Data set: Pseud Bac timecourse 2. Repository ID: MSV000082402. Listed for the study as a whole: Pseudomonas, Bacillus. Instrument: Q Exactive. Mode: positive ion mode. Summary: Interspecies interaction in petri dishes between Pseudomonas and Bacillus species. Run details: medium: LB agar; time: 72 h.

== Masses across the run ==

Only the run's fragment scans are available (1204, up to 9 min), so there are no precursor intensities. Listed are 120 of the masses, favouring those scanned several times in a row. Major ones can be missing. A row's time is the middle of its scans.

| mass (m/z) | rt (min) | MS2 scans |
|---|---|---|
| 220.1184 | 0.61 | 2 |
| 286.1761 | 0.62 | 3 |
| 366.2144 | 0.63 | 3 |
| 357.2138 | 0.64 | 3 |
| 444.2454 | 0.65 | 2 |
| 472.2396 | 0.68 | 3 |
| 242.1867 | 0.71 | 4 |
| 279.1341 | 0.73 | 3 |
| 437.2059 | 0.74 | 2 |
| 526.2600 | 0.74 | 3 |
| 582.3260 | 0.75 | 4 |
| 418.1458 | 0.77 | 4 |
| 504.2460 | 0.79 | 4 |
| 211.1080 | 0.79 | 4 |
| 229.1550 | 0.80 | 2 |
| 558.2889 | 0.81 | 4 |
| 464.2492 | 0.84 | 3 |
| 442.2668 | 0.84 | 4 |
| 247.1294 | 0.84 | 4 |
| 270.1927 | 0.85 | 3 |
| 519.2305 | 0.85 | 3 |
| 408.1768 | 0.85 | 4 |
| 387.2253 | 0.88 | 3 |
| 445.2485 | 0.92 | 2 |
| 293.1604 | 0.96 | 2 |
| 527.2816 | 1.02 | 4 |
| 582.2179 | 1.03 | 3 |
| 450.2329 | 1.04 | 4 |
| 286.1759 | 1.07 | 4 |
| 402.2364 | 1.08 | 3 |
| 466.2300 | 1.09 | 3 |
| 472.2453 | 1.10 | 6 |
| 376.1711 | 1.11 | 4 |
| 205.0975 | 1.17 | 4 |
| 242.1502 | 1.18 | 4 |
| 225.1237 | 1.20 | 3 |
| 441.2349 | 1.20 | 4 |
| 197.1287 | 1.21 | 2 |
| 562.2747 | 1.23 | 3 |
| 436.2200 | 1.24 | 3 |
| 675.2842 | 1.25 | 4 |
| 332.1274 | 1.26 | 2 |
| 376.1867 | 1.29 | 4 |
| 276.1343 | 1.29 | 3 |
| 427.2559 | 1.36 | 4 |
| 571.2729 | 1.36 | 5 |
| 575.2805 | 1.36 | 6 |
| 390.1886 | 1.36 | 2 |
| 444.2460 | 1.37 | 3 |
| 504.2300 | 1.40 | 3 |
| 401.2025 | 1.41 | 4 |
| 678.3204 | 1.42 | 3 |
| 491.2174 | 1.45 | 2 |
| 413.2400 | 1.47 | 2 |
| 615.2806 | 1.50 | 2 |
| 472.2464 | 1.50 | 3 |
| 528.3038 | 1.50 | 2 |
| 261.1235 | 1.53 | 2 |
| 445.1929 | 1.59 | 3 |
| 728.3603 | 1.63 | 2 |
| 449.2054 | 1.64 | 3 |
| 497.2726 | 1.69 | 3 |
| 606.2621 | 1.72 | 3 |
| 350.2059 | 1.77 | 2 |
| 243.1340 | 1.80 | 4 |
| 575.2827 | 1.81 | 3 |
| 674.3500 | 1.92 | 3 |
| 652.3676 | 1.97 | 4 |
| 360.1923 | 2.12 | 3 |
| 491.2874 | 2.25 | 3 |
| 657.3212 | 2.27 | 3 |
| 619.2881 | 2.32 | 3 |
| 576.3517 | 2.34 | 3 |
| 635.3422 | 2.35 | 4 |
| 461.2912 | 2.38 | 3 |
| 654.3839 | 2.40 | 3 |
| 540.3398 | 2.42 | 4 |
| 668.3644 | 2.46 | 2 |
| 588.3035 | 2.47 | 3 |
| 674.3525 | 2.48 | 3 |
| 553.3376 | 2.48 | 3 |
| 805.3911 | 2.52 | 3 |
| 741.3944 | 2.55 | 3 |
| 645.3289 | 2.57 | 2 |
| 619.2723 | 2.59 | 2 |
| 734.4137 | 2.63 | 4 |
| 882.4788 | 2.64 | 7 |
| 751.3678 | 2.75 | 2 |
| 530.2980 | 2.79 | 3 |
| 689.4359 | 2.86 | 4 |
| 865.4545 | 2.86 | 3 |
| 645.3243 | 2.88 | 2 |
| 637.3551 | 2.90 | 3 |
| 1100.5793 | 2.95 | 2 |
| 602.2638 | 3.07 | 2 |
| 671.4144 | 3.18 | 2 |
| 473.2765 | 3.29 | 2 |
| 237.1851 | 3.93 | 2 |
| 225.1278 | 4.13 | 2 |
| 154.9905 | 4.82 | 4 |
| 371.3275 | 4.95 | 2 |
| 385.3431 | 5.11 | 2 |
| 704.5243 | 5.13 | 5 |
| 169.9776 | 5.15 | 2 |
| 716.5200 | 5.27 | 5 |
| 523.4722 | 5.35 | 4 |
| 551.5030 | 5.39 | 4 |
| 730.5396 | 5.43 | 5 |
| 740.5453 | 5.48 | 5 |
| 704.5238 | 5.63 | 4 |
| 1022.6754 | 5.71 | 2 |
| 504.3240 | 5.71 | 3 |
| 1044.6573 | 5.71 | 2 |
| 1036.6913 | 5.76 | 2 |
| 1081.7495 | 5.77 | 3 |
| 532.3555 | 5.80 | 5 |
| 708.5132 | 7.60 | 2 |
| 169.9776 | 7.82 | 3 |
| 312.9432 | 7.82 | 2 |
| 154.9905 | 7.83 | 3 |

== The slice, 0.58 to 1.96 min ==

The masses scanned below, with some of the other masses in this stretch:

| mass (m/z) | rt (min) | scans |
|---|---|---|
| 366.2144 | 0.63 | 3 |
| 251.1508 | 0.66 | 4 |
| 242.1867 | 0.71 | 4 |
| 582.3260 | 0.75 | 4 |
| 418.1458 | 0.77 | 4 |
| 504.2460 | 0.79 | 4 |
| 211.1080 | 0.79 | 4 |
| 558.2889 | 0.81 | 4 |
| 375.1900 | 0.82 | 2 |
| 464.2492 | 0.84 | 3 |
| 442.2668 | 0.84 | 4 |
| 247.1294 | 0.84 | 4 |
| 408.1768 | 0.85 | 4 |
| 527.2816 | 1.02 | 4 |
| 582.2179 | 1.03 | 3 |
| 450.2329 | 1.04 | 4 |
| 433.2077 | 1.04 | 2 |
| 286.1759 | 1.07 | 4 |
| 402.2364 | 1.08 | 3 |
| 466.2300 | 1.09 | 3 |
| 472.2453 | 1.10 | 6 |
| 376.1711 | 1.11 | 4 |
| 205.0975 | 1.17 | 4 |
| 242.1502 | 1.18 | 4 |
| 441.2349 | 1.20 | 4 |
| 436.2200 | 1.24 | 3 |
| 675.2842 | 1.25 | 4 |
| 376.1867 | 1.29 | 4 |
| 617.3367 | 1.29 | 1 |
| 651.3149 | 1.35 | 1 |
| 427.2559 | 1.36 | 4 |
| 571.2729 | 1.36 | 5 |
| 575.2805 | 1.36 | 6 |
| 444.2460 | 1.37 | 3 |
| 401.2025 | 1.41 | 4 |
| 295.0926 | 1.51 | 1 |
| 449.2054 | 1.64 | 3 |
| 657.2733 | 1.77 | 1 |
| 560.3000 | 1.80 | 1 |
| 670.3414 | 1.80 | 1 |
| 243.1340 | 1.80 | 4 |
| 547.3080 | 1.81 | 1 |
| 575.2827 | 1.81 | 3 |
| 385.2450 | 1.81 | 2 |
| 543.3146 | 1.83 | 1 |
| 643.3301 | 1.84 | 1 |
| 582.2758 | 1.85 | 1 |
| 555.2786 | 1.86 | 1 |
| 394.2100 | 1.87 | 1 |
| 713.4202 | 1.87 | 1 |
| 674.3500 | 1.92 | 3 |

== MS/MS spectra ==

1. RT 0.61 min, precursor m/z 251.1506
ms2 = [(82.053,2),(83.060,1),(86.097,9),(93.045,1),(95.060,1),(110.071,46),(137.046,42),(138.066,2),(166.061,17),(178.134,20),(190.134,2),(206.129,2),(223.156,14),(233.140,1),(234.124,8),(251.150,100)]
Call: The ion is C12H19N4O2+.

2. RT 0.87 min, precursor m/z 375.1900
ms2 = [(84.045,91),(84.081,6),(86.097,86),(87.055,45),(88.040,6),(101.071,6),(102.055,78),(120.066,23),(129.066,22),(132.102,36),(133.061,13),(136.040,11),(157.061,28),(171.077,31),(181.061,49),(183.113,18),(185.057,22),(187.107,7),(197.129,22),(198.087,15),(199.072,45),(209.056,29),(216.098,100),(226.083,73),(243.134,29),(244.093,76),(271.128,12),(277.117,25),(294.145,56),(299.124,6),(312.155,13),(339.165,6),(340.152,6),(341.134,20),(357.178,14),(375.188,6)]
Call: C15H27N4O7+; most likely C15H26N4O7 as [M+H]+. No structure assigned.
Candidates for C15H26N4O7 [M+H]+, with the chance of each: Asn-Glu-Ile, CCC(C)C(NC(=O)C(CCC(=O)O)NC(=O)C(N)CC(N)=O)C(=O)O (0.09); Asn-Glu-Leu, CC(C)CC(NC(=O)C(CCC(=O)O)NC(=O)C(N)CC(N)=O)C(=O)O (0.06); none of these (0.85)

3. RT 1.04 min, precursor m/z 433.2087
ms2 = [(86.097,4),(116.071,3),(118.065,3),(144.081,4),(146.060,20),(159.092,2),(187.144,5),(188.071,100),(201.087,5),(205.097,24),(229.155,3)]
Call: C21H29N4O6+; most likely C21H28N4O6 as [M+H]+. No structure assigned.

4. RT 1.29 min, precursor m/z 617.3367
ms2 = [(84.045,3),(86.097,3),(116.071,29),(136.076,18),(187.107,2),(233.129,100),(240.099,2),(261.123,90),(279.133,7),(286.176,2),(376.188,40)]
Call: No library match. No confident formula. Low-mass fragments fit 136.076 C8H10NO+, 116.071 C5H10NO2+.

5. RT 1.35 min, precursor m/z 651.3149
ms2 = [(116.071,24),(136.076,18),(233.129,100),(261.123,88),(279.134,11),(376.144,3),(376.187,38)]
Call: C33H43N6O8+; most likely C33H42N6O8 as [M+H]+. No structure assigned.

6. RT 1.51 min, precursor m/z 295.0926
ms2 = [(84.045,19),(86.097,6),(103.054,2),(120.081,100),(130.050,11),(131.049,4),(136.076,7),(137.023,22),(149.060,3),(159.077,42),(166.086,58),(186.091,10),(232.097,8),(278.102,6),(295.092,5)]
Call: Ion formula probably C13H15N2O6+.

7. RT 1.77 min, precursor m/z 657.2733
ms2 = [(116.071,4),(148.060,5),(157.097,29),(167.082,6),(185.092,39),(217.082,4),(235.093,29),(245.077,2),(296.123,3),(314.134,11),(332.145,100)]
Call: The ion is C27H41N6O13+.

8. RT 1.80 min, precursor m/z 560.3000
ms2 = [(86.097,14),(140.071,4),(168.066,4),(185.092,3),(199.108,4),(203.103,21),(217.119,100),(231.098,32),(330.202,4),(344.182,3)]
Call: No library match. Formula candidates: C26H46N3O8S+ 0.44. Low-mass fragments fit 86.097 C5H12N+.

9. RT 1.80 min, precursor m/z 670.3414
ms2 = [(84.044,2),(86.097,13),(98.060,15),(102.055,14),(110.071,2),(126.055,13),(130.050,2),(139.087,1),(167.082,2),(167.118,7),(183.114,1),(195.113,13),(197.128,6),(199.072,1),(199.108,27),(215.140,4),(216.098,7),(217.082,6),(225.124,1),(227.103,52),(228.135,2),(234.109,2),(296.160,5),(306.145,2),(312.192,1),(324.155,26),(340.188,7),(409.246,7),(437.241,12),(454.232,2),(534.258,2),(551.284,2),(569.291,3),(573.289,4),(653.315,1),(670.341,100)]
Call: C29H48N7O11+; most likely C29H47N7O11 as [M+H]+. No structure assigned.

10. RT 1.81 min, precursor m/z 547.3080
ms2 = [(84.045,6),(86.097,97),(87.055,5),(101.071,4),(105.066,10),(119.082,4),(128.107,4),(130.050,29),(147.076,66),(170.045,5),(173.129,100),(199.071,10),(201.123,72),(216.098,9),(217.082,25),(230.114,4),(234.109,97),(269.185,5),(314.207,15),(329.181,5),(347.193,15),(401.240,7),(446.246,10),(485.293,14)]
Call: C23H43N6O9+; most likely C23H42N6O9 as [M+H]+. No structure assigned.

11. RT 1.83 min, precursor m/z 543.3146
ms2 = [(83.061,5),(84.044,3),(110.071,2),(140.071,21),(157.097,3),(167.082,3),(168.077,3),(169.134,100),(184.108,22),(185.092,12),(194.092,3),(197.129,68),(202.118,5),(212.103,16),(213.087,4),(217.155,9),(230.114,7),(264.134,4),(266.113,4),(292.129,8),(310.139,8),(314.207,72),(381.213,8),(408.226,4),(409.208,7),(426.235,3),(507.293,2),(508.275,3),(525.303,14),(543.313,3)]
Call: C24H43N6O8+; most likely C24H42N6O8 as [M+H]+. No structure assigned.
Candidates for C24H42N6O8 [M+H]+, with the chance of each: CC(C)C(NC(=O)C(NC(=O)C1CCCN1C(=O)C(NC(=O)C(N)CCC(N)=O)C(C)O)C(C)C)C(=O)O (in silico) (0.18); none of these (0.82)

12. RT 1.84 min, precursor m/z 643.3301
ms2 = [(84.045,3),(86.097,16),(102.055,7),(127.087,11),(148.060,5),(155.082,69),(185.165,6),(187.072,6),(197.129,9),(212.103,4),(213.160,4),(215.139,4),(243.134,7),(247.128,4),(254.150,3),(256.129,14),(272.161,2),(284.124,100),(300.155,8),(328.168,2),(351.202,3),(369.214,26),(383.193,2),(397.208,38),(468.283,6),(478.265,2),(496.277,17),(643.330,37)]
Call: C28H47N6O11+; most likely C28H46N6O11 as [M+H]+. No structure assigned.

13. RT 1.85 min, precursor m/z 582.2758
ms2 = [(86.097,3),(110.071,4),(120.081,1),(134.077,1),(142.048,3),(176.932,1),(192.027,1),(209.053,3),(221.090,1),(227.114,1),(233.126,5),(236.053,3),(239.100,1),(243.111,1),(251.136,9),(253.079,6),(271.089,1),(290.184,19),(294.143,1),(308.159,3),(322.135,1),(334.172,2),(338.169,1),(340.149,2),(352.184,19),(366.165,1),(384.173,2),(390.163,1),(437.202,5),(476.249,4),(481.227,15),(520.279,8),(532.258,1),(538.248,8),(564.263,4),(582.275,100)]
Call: C24H41N5NaO10+; most likely C24H41N5O10 as [M+Na]+. No structure assigned.

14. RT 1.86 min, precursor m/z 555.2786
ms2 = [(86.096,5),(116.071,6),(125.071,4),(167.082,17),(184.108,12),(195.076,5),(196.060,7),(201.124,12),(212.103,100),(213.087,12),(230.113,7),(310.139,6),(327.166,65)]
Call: C24H39N6O9+; most likely C24H38N6O9 as [M+H]+. No structure assigned. Likely class: Polypeptides.
Candidates for C24H38N6O9 [M+H]+, with the chance of each: CCC(C)C(NC(=O)C(N)CC(=O)O)C(=O)N1CCCC1C(=O)NC(CC(N)=O)C(=O)N1CCCC1C(=O)O (in silico) (0.07); CC(C)CC(NC(=O)C(N)CC(=O)O)C(=O)N1CCCC1C(=O)NC(CC(N)=O)C(=O)N1CCCC1C(=O)O (in silico) (0.03); none of these (0.90)

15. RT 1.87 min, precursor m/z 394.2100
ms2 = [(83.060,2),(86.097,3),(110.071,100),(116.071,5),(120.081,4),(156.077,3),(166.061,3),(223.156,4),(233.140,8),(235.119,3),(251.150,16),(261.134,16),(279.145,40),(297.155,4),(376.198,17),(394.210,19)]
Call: C18H28N5O5+; most likely C18H27N5O5 as [M+H]+. No structure assigned.
Candidates for C18H27N5O5 [M+H]+, with the chance of each: CC(C)CC(NC=O)C(=O)NC(Cc1cnc[nH]1)C(=O)N1CCCC1C(=O)O (in silico) (0.09); CCC(C)C(NC=O)C(=O)NC(Cc1cnc[nH]1)C(=O)N1CCCC1C(=O)O (in silico) (0.07); none of these (0.84)

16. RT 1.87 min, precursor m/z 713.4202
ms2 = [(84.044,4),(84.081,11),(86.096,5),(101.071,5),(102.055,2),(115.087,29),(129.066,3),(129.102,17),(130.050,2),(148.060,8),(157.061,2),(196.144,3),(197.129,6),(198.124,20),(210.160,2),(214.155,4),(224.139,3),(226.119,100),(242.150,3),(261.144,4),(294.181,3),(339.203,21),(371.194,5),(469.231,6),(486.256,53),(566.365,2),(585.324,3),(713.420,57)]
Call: C32H57N8O10+; most likely C32H56N8O10 as [M+H]+. No structure assigned.

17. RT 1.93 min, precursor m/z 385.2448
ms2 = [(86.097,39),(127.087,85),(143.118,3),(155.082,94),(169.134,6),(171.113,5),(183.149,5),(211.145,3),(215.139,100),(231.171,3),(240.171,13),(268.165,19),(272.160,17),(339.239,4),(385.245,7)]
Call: The ion is C18H33N4O5+. Likely class: Polypeptides.

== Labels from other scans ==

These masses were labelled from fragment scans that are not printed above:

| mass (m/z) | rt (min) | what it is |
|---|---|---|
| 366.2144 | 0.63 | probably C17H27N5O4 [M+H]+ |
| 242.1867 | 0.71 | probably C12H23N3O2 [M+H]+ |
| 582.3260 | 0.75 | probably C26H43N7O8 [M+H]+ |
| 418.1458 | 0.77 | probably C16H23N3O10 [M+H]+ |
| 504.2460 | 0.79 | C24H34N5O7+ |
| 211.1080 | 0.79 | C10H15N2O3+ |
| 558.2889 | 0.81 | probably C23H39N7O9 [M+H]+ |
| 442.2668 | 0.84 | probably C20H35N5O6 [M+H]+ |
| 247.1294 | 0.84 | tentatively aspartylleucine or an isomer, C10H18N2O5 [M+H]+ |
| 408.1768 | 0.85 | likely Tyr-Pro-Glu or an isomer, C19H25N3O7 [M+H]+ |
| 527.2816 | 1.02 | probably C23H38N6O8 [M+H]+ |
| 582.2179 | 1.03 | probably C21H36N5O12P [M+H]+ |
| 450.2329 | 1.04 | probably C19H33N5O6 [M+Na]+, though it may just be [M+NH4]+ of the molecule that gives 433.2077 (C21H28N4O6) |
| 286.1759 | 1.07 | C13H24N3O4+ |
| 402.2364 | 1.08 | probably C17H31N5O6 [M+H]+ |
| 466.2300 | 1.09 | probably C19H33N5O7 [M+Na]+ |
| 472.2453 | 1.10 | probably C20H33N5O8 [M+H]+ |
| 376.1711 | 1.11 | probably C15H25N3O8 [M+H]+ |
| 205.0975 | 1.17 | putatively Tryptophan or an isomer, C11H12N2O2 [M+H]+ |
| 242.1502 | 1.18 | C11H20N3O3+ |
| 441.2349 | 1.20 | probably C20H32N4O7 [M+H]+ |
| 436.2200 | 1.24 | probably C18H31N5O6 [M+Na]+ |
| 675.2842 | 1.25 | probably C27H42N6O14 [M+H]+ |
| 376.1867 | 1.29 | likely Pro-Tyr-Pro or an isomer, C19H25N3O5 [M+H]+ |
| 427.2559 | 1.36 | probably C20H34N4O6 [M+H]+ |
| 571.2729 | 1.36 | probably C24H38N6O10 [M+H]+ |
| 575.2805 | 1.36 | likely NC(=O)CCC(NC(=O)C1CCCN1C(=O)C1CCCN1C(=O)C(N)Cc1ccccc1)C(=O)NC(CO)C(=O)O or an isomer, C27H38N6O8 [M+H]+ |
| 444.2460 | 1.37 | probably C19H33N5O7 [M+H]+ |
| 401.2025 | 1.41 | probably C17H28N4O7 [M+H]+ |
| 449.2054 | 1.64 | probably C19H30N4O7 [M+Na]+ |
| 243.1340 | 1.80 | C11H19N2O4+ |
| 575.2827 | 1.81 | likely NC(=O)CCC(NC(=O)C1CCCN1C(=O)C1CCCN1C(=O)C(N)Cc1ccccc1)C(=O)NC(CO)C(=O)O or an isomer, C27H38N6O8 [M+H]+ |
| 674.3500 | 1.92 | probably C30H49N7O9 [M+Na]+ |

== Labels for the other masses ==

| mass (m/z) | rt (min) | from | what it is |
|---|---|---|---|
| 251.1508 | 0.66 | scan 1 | C12H19N4O2+ |
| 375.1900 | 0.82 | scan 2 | probably C15H26N4O7 [M+H]+ |
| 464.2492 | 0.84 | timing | probably [M+Na]+ of the molecule that gives 442.2668 (C20H35N5O6) |
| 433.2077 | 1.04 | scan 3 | probably C21H28N4O6 [M+H]+ |
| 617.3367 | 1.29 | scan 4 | unassigned |
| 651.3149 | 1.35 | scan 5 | probably C33H42N6O8 [M+H]+ |
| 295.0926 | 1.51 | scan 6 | tentatively C13H15N2O6+ |
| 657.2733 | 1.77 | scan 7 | C27H41N6O13+ |
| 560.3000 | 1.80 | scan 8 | unassigned |
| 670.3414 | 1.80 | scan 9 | probably C29H47N7O11 [M+H]+ |
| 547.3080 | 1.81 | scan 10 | probably C23H42N6O9 [M+H]+ |
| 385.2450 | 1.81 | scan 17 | C18H33N4O5+ |
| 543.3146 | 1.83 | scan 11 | probably C24H42N6O8 [M+H]+ |
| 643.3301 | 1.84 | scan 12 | probably C28H46N6O11 [M+H]+ |
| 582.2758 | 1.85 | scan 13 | probably C24H41N5O10 [M+Na]+ |
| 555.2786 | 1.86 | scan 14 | probably C24H38N6O9 [M+H]+ |
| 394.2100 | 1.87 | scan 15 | probably C18H27N5O5 [M+H]+ |
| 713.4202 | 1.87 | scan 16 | probably C32H56N8O10 [M+H]+ |

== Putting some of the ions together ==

- At 0.84 min, 2 masses probably come from one molecule, C20H35N5O6: 442.2668 [M+H]+ and 464.2492 [M+Na]+.